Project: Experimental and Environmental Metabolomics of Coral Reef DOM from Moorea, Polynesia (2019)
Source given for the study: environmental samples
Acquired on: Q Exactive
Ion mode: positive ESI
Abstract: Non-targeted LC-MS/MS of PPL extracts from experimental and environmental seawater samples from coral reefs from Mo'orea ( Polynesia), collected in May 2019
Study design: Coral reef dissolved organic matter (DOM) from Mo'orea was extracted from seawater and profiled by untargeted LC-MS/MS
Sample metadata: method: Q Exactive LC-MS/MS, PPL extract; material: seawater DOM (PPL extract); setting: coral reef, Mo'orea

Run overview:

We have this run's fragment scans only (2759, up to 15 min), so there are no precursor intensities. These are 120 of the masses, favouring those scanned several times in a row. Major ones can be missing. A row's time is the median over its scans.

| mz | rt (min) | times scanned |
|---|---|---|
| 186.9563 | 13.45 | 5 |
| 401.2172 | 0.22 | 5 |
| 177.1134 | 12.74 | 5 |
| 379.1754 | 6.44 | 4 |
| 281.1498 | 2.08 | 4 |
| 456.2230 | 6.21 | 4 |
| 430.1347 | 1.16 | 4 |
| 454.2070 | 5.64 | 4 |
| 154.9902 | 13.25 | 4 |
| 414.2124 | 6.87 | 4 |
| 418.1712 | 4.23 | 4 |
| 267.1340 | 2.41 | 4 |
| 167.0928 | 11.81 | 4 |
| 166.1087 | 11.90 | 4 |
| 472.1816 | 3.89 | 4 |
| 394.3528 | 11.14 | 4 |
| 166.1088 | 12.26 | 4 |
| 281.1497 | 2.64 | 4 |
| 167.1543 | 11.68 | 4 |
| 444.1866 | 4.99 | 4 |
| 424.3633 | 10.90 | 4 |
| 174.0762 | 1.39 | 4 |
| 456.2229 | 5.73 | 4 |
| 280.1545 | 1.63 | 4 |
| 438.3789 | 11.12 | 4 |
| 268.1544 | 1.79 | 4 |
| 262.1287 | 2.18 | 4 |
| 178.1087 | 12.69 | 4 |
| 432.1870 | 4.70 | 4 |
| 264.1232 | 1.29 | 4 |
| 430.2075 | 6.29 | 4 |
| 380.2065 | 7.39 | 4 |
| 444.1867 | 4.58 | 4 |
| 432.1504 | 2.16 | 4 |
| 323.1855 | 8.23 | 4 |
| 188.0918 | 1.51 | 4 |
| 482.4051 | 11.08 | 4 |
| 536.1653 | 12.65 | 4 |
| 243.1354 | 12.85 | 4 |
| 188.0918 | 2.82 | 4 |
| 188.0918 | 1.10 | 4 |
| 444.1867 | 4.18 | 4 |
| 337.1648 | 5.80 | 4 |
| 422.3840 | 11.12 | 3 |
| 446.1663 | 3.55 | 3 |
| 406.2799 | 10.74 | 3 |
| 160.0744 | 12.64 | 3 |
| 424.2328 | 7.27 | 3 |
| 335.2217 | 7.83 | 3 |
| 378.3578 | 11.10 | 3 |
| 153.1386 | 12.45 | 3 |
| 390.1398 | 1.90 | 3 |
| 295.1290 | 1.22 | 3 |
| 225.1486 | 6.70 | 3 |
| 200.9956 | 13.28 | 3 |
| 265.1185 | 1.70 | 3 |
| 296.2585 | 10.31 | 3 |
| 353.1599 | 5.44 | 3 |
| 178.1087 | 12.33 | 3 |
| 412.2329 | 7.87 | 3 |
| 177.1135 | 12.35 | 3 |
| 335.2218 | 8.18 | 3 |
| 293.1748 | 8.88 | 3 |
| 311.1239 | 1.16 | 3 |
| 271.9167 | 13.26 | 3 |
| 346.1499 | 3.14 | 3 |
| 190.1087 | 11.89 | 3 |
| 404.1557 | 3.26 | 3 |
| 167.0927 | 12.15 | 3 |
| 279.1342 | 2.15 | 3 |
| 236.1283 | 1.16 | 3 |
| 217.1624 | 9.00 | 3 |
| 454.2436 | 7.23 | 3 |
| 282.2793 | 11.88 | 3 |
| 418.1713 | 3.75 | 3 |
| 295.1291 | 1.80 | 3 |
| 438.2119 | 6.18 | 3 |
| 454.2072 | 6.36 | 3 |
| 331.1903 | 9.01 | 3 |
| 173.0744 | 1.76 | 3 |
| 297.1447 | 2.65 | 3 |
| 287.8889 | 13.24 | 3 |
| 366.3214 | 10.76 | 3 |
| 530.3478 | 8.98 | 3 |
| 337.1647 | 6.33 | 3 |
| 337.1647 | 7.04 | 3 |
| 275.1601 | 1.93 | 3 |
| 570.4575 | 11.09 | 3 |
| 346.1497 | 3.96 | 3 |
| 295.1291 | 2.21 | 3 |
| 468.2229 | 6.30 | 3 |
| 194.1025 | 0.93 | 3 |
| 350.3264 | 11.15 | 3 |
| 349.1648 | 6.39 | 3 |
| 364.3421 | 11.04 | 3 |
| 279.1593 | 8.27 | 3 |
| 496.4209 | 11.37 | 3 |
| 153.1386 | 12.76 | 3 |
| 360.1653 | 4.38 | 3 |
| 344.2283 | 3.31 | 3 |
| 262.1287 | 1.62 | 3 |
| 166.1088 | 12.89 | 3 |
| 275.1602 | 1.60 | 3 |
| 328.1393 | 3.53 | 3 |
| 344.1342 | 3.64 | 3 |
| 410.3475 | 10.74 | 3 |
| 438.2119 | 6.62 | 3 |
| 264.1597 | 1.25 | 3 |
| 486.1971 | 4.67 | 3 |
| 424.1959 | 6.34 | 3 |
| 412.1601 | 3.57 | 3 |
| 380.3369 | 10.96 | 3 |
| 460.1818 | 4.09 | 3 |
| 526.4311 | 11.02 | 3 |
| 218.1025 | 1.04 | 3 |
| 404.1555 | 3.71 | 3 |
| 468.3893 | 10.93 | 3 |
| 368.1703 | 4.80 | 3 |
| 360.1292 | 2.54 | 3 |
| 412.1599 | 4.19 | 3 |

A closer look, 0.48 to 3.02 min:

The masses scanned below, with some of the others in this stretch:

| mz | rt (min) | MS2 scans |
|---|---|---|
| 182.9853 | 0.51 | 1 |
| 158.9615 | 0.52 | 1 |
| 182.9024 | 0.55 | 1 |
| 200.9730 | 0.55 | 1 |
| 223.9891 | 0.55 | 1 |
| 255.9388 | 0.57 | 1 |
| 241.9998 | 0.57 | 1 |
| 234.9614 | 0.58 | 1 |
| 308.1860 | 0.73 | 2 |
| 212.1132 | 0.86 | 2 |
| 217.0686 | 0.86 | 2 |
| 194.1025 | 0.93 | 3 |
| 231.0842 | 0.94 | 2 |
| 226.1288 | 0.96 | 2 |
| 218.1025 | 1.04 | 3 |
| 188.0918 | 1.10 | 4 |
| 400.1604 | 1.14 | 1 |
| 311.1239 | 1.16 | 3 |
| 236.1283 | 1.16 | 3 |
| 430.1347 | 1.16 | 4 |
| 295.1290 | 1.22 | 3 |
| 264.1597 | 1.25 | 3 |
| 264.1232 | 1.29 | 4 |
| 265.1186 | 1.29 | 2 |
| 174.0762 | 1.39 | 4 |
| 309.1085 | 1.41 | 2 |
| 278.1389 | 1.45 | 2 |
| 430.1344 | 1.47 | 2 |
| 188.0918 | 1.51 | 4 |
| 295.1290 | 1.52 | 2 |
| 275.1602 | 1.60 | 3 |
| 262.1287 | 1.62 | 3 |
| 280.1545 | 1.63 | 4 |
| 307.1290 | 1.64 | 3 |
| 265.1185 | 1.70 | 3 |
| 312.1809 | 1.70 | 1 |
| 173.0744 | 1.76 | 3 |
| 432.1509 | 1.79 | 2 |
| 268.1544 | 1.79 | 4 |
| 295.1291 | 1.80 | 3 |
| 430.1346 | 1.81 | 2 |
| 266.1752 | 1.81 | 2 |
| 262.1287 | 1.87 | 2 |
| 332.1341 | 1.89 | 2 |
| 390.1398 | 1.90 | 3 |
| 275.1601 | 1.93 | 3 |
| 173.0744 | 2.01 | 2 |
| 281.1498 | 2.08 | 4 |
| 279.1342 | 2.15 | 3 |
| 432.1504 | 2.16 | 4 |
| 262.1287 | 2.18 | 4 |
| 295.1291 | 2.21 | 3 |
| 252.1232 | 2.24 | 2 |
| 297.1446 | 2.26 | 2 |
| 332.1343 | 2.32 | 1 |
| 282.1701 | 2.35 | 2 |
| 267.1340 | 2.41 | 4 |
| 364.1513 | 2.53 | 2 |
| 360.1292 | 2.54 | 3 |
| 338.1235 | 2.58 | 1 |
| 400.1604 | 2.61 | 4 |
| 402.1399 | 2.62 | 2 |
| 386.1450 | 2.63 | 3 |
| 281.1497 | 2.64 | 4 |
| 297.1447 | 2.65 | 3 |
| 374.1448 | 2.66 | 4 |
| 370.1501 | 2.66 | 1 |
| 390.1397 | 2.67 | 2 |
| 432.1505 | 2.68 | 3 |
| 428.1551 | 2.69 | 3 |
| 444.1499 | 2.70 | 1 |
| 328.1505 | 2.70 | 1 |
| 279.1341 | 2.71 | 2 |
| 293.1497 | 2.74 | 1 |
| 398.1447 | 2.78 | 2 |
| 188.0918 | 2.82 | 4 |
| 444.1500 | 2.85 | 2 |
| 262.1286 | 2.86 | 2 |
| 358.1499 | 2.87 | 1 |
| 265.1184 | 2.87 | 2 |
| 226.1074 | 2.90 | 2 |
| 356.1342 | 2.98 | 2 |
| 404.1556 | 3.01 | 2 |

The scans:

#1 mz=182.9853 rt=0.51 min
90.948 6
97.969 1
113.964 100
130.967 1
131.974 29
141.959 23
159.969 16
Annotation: Likely inorganic or metal-containing ion.

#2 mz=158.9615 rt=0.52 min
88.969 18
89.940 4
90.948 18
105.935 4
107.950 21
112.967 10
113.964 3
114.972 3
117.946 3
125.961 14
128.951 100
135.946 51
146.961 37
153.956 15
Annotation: Likely salt cluster ion.

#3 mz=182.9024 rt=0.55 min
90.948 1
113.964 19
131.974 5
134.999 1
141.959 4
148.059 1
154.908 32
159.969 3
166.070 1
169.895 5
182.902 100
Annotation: Likely inorganic or metal-containing ion.

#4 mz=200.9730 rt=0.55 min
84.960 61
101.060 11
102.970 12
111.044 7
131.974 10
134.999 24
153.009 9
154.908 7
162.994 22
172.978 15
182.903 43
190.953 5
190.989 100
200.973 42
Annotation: Reads as calcium adduct ion (CaC8H3NO3+).

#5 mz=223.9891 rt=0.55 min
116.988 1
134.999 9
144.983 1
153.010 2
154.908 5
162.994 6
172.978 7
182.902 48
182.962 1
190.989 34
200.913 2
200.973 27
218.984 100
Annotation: Likely inorganic or metal-containing ion.

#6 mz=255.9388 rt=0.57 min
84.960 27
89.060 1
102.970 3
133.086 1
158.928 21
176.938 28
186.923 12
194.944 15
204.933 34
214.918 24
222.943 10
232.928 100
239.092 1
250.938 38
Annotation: Likely inorganic or metal-containing ion.

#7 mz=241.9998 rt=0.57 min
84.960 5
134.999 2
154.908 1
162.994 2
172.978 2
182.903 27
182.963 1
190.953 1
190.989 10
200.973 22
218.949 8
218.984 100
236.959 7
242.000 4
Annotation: Likely inorganic or metal-containing ion.

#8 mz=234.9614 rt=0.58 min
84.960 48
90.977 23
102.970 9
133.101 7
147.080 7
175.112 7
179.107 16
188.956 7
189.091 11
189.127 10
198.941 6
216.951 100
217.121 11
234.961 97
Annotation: Likely inorganic or metal-containing ion. This scan alone may not settle the call.

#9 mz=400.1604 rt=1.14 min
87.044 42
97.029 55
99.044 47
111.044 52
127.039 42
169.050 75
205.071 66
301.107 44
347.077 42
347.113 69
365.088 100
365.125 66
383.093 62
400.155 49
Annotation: C18H26NO9+; most likely C18H22O9 as [M+NH4]+. No structure assigned.
Peaks: 87.044: C4H7O2+; 97.029: C5H5O2+; 99.044: C5H7O2+; 111.044: C6H7O2+; 127.039: C6H7O3+; 169.050: C8H9O4+; 205.071: C8H13O6+ (loss of C10H13NO3); 301.107: C17H17O5+; 347.113: C18H19O7+ (loss of 2 H2O + NH3)

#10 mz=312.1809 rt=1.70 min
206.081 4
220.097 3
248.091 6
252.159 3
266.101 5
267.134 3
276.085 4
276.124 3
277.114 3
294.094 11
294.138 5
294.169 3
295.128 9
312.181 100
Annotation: Composition C16H26NO5+; not identified further. Another ion of the same compound would help confirm this.

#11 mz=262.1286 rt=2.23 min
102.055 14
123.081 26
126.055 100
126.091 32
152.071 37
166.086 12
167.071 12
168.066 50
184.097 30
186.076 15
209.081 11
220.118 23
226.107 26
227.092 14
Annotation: C11H20NO6+; most likely C11H19NO6 as [M+H]+. No structure assigned.
Peaks: 102.055: C4H8NO2+ (loss of C7H12O4); 123.081: C8H11O+ (loss of C3H9NO5); 126.055: C6H8NO2+ (loss of C5H12O4); 126.091: C7H12NO+ (loss of C4H8O5); 152.071: C8H10NO2+; 166.086: C9H12NO2+; 167.071: C9H11O3+; 168.066: C8H10NO3+; 184.097: C9H14NO3+ (loss of C2H6O3); 186.076: C8H12NO4+ (loss of C3H8O2); 209.081: C11H13O4+ (loss of 2 H2O + NH3); 220.118: C9H18NO5+ (loss of C2H2O); 226.107: C11H16NO4+ (loss of 2 H2O); 227.092: C11H15O5+ (loss of H2O + NH3)

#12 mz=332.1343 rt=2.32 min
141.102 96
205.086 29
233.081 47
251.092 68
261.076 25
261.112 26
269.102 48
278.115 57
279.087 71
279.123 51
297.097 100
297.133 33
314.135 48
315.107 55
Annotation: Ion formula probably C14H22NO8+.
Peaks: 205.086: C12H13O3+; 233.081: C13H13O4+; 251.092: C13H15O5+; 261.076: C14H13O5+; 269.102: C13H17O6+ (loss of CH5NO2); 279.087: C14H15O6+ (loss of 2 H2O + NH3); 297.097: C14H17O7+ (loss of H2O + NH3); 315.107: C14H19O8+ (loss of NH3)

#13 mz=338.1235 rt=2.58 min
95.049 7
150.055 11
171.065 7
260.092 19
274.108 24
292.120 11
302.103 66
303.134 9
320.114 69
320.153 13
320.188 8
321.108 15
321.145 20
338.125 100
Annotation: C16H20NO7+; most likely C16H19NO7 as [M+H]+. No structure assigned.

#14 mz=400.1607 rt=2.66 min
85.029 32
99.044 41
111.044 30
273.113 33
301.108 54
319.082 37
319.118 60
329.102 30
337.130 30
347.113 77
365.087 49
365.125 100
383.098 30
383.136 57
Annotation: C18H26NO9+; most likely C18H22O9 as [M+NH4]+. No structure assigned.
Peaks: 85.029: C4H5O2+; 99.044: C5H7O2+; 111.044: C6H7O2+; 273.113: C16H17O4+; 301.108: C17H17O5+; 319.082: C16H15O7+; 319.118: C17H19O6+; 329.102: C18H17O6+; 347.113: C18H19O7+ (loss of 2 H2O + NH3)

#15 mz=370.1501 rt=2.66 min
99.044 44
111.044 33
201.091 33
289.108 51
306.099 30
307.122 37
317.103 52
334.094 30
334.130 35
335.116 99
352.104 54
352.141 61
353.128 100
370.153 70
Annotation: Precursor loses 2 H2O to 334.130. Low-mass fragments fit 111.044 C6H7O2+, 99.044 C5H7O2+.

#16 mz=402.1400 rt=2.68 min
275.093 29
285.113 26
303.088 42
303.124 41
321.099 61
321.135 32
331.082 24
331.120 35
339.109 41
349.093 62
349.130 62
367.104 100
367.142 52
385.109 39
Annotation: C17H24NO10+; most likely C17H20O10 as [M+NH4]+. No structure assigned.

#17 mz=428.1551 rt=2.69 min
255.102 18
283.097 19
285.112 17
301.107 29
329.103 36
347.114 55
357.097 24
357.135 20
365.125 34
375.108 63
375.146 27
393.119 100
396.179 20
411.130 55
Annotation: C19H26NO10+; most likely C19H22O10 as [M+NH4]+. No structure assigned.
Peaks: 255.102: C16H15O3+; 283.097: C17H15O4+; 285.112: C17H17O4+; 301.107: C17H17O5+; 329.103: C18H17O6+; 347.114: C18H19O7+; 357.097: C19H17O7+; 375.108: C19H19O8+ (loss of 2 H2O + NH3); 393.119: C19H21O9+ (loss of H2O + NH3)

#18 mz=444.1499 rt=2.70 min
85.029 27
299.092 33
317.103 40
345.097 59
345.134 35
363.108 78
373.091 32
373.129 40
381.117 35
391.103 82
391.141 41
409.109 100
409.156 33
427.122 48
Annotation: C19H26NO11+; most likely C19H22O11 as [M+NH4]+. No structure assigned.
Peaks: 85.029: C4H5O2+; 299.092: C17H15O5+; 317.103: C17H17O6+; 345.097: C18H17O7+; 363.108: C18H19O8+; 373.091: C19H17O8+; 381.117: C18H21O9+ (loss of CH5NO2); 391.103: C19H19O9+ (loss of 2 H2O + NH3)

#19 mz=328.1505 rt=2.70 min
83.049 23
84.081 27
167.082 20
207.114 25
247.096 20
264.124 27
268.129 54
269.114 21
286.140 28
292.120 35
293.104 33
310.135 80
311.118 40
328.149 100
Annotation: Ion formula probably C14H22N3O6+. Another ion of the same compound would help confirm this.
Peaks: 83.049: C5H7O+; 84.081: C5H10N+; 167.082: C8H11N2O2+ (loss of C6H11NO4); 207.114: C11H15N2O2+ (loss of C3H7NO4); 268.129: C12H18N3O4+ (loss of C2H4O2); 269.114: C12H17N2O5+ (loss of C2H5NO); 286.140: C12H20N3O5+ (loss of C2H2O); 328.149: precursor

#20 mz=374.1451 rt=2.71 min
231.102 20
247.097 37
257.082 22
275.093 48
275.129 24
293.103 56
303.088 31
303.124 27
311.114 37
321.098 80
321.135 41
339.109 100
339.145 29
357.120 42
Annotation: C16H24NO9+; most likely C16H20O9 as [M+NH4]+. No structure assigned.

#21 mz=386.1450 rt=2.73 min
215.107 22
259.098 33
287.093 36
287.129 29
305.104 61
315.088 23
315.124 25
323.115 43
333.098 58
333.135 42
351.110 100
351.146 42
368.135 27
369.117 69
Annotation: Composition C17H24NO9+; not identified further.

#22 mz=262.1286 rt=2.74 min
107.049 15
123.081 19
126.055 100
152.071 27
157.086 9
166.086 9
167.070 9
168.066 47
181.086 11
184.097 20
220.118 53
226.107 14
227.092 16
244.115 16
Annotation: C11H20NO6+; most likely C11H19NO6 as [M+H]+. No structure assigned.
Peaks: 107.049: C7H7O+; 123.081: C8H11O+ (loss of C3H9NO5); 126.055: C6H8NO2+ (loss of C5H12O4); 152.071: C8H10NO2+; 157.086: C8H13O3+ (loss of C3H7NO3); 166.086: C9H12NO2+; 167.070: C9H11O3+; 168.066: C8H10NO3+; 181.086: C10H13O3+; 184.097: C9H14NO3+ (loss of C2H6O3); 220.118: C9H18NO5+ (loss of C2H2O); 226.107: C11H16NO4+ (loss of 2 H2O); 227.092: C11H15O5+ (loss of H2O + NH3)

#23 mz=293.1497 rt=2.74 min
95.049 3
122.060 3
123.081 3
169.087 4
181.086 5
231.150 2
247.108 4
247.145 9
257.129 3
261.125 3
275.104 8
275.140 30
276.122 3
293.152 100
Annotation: Precursor loses NH3 to 276.122, H2O to 275.140, CH2O2 to 247.145, C2H6O to 247.108. Low-mass fragments fit 123.081 C8H11O+, 122.060 C7H8NO+, 95.049 C6H7O+.

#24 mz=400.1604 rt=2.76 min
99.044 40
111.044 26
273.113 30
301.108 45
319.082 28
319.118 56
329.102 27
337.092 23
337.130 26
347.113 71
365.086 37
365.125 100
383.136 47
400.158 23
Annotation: C18H26NO9+; most likely C18H22O9 as [M+NH4]+. No structure assigned.
Peaks: 99.044: C5H7O2+; 111.044: C6H7O2+; 273.113: C16H17O4+; 301.108: C17H17O5+; 319.082: C16H15O7+; 319.118: C17H19O6+; 329.102: C18H17O6+; 337.092: C16H17O8+; 347.113: C18H19O7+ (loss of 2 H2O + NH3); 400.158: precursor

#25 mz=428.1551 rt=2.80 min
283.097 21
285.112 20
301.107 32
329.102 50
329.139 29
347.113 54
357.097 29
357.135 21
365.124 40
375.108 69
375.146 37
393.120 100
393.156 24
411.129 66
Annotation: C19H26NO10+; most likely C19H22O10 as [M+NH4]+. No structure assigned.
Peaks: 283.097: C17H15O4+; 285.112: C17H17O4+; 301.107: C17H17O5+; 329.102: C18H17O6+; 347.113: C18H19O7+; 357.097: C19H17O7+; 365.124: C18H21O8+ (loss of CH5NO2); 375.108: C19H19O8+ (loss of 2 H2O + NH3); 411.129: C19H23O10+ (loss of NH3)

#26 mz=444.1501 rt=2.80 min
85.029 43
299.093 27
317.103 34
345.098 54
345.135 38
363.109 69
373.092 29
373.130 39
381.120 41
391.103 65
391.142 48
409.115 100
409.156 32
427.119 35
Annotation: C19H26NO11+; most likely C19H22O11 as [M+NH4]+. No structure assigned.

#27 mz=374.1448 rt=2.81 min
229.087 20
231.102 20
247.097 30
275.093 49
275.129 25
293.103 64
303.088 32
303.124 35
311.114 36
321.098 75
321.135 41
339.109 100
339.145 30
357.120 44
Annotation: C16H24NO9+; most likely C16H20O9 as [M+NH4]+. No structure assigned.

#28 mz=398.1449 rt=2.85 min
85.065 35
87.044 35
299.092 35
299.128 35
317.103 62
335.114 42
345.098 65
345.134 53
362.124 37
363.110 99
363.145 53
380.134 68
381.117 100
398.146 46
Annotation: Composition C18H24NO9+; not identified further.
Peaks: 85.065: C5H9O+; 87.044: C4H7O2+; 299.092: C17H15O5+; 317.103: C17H17O6+; 345.098: C18H17O7+ (loss of 2 H2O + NH3); 362.124: C18H20NO7+ (loss of 2 H2O); 380.134: C18H22NO8+ (loss of H2O); 398.146: precursor

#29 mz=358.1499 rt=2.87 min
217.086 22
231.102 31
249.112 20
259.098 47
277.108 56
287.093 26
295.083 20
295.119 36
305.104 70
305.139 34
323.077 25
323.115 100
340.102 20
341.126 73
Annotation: Composition C16H24NO8+; not identified further. This scan alone may not settle the call.

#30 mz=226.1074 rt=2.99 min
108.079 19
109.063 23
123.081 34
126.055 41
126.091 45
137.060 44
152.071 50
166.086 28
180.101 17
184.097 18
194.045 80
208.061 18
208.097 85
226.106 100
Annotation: This mass peaks at the same time as that of scan 22, and the two masses fit one molecule, C11H19NO6, as [M+H]+ there and [M+H-2H2O]+ here. That would make the ion C11H16NO4+.
Peaks: 123.081: C8H11O+ (loss of C3H5NO3); 126.055: C6H8NO2+ (loss of C5H8O2); 126.091: C7H12NO+ (loss of C4H4O3); 137.060: C8H9O2+ (loss of C3H7NO2); 152.071: C8H10NO2+ (loss of C3H6O2); 166.086: C9H12NO2+ (loss of C2H4O2); 180.101: C10H14NO2+ (loss of CH2O2); 184.097: C9H14NO3+ (loss of C2H2O); 208.097: C11H14NO3+ (loss of H2O); 226.106: precursor

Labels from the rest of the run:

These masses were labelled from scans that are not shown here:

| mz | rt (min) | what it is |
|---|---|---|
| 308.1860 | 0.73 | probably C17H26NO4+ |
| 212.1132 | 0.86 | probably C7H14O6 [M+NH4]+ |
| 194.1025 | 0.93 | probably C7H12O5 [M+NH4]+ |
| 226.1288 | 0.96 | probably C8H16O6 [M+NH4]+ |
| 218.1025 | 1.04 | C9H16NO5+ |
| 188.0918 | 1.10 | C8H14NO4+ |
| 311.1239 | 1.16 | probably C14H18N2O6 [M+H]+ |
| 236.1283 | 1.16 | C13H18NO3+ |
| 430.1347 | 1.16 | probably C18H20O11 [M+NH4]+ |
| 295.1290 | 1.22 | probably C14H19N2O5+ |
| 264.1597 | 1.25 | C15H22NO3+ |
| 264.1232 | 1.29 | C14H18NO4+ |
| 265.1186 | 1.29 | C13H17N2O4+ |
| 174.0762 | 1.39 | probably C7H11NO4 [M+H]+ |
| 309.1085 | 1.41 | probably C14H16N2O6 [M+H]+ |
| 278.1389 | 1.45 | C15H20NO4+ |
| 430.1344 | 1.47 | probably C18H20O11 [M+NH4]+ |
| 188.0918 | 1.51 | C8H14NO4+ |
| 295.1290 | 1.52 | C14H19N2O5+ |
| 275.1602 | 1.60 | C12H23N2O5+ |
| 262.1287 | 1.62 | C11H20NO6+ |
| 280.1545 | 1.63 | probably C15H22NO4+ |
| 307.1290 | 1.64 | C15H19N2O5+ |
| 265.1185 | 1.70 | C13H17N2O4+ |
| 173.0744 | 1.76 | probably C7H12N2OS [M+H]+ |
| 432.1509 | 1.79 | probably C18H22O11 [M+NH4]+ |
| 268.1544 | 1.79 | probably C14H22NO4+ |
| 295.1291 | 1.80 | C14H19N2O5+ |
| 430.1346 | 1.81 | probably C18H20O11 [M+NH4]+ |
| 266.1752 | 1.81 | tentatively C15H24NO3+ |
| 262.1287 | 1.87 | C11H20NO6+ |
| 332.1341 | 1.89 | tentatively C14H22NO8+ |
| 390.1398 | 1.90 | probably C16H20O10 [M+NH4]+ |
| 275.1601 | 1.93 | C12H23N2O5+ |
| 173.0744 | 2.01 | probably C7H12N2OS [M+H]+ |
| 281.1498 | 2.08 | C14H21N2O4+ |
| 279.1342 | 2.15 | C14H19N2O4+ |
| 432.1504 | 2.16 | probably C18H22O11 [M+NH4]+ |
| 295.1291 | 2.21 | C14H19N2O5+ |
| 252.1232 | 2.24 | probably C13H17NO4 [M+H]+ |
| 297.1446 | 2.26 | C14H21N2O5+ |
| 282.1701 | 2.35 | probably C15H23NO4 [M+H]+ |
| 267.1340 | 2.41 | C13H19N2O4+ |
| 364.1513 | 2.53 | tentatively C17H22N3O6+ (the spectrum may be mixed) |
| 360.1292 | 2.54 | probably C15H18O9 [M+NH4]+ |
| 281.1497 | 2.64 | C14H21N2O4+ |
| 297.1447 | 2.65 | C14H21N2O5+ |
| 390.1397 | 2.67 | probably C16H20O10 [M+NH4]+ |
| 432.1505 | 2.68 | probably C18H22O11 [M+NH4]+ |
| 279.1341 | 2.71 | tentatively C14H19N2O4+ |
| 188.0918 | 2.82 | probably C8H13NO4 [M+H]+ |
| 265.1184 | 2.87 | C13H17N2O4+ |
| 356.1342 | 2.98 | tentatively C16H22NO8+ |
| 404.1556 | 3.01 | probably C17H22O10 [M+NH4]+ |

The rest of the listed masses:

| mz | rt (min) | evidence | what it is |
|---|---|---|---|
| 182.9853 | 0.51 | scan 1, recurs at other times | probably an inorganic or metal-containing ion (perhaps background, or a peak's tail) |
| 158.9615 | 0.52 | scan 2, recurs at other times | probably a salt cluster ion (perhaps background, or a peak's tail) |
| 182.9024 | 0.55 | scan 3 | probably an inorganic or metal-containing ion |
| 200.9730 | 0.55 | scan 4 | probably a calcium adduct ion |
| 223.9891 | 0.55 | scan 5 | probably an inorganic or metal-containing ion |
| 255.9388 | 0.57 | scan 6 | probably an inorganic or metal-containing ion |
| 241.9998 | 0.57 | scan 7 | probably an inorganic or metal-containing ion |
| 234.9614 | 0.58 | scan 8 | probably an inorganic or metal-containing ion |
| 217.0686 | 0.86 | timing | probably [M+Na]+ of the molecule that gives 212.1132 (C7H14O6) |
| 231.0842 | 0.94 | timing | probably [M+Na]+ of the molecule that gives 226.1288 (C8H16O6) |
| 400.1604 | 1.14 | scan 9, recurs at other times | probably C18H22O9 [M+NH4]+ (perhaps background, or a peak's tail) |
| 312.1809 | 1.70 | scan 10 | probably C16H26NO5+ |
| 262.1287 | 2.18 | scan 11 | probably C11H19NO6 [M+H]+ |
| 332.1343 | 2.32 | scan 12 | tentatively C14H22NO8+ |
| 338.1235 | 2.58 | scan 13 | probably C16H19NO7 [M+H]+ |
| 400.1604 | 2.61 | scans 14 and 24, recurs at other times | probably C18H22O9 [M+NH4]+ (perhaps background, or a peak's tail) |
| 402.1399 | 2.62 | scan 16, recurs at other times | probably C17H20O10 [M+NH4]+ (perhaps background, or a peak's tail) |
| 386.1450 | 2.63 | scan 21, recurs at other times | probably C17H24NO9+ (perhaps background, or a peak's tail) |
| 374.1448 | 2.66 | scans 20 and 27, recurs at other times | probably C16H20O9 [M+NH4]+ (perhaps background, or a peak's tail) |
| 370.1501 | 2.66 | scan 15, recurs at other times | unlabelled (perhaps background, or a peak's tail) |
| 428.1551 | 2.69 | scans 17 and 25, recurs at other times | probably C19H22O10 [M+NH4]+ (perhaps background, or a peak's tail) |
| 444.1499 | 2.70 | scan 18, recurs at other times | probably C19H22O11 [M+NH4]+ (perhaps background, or a peak's tail) |
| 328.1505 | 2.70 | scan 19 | tentatively C14H22N3O6+ |
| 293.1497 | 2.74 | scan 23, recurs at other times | unlabelled (perhaps background, or a peak's tail) |
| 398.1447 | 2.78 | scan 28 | C18H24NO9+ |
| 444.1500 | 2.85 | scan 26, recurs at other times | probably C19H22O11 [M+NH4]+ (perhaps background, or a peak's tail) |
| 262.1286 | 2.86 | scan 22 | probably C11H19NO6 [M+H]+ |
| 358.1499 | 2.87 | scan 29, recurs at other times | probably C16H24NO8+ (perhaps background, or a peak's tail) |
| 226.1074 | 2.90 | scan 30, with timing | probably [M+H-2H2O]+ of the molecule that gives 262.1286 (C11H19NO6) |

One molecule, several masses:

- At 0.86 min, 2 masses probably come from one molecule, C7H14O6: 212.1132 [M+NH4]+ and 217.0686 [M+Na]+.
- At 0.96 min, 2 masses probably come from one molecule, C8H16O6: 226.1288 [M+NH4]+ and 231.0842 [M+Na]+.
- At 2.86 min, 2 masses probably come from one molecule, C11H19NO6: 262.1286 [M+H]+ and 226.1074 [M+H-2H2O]+.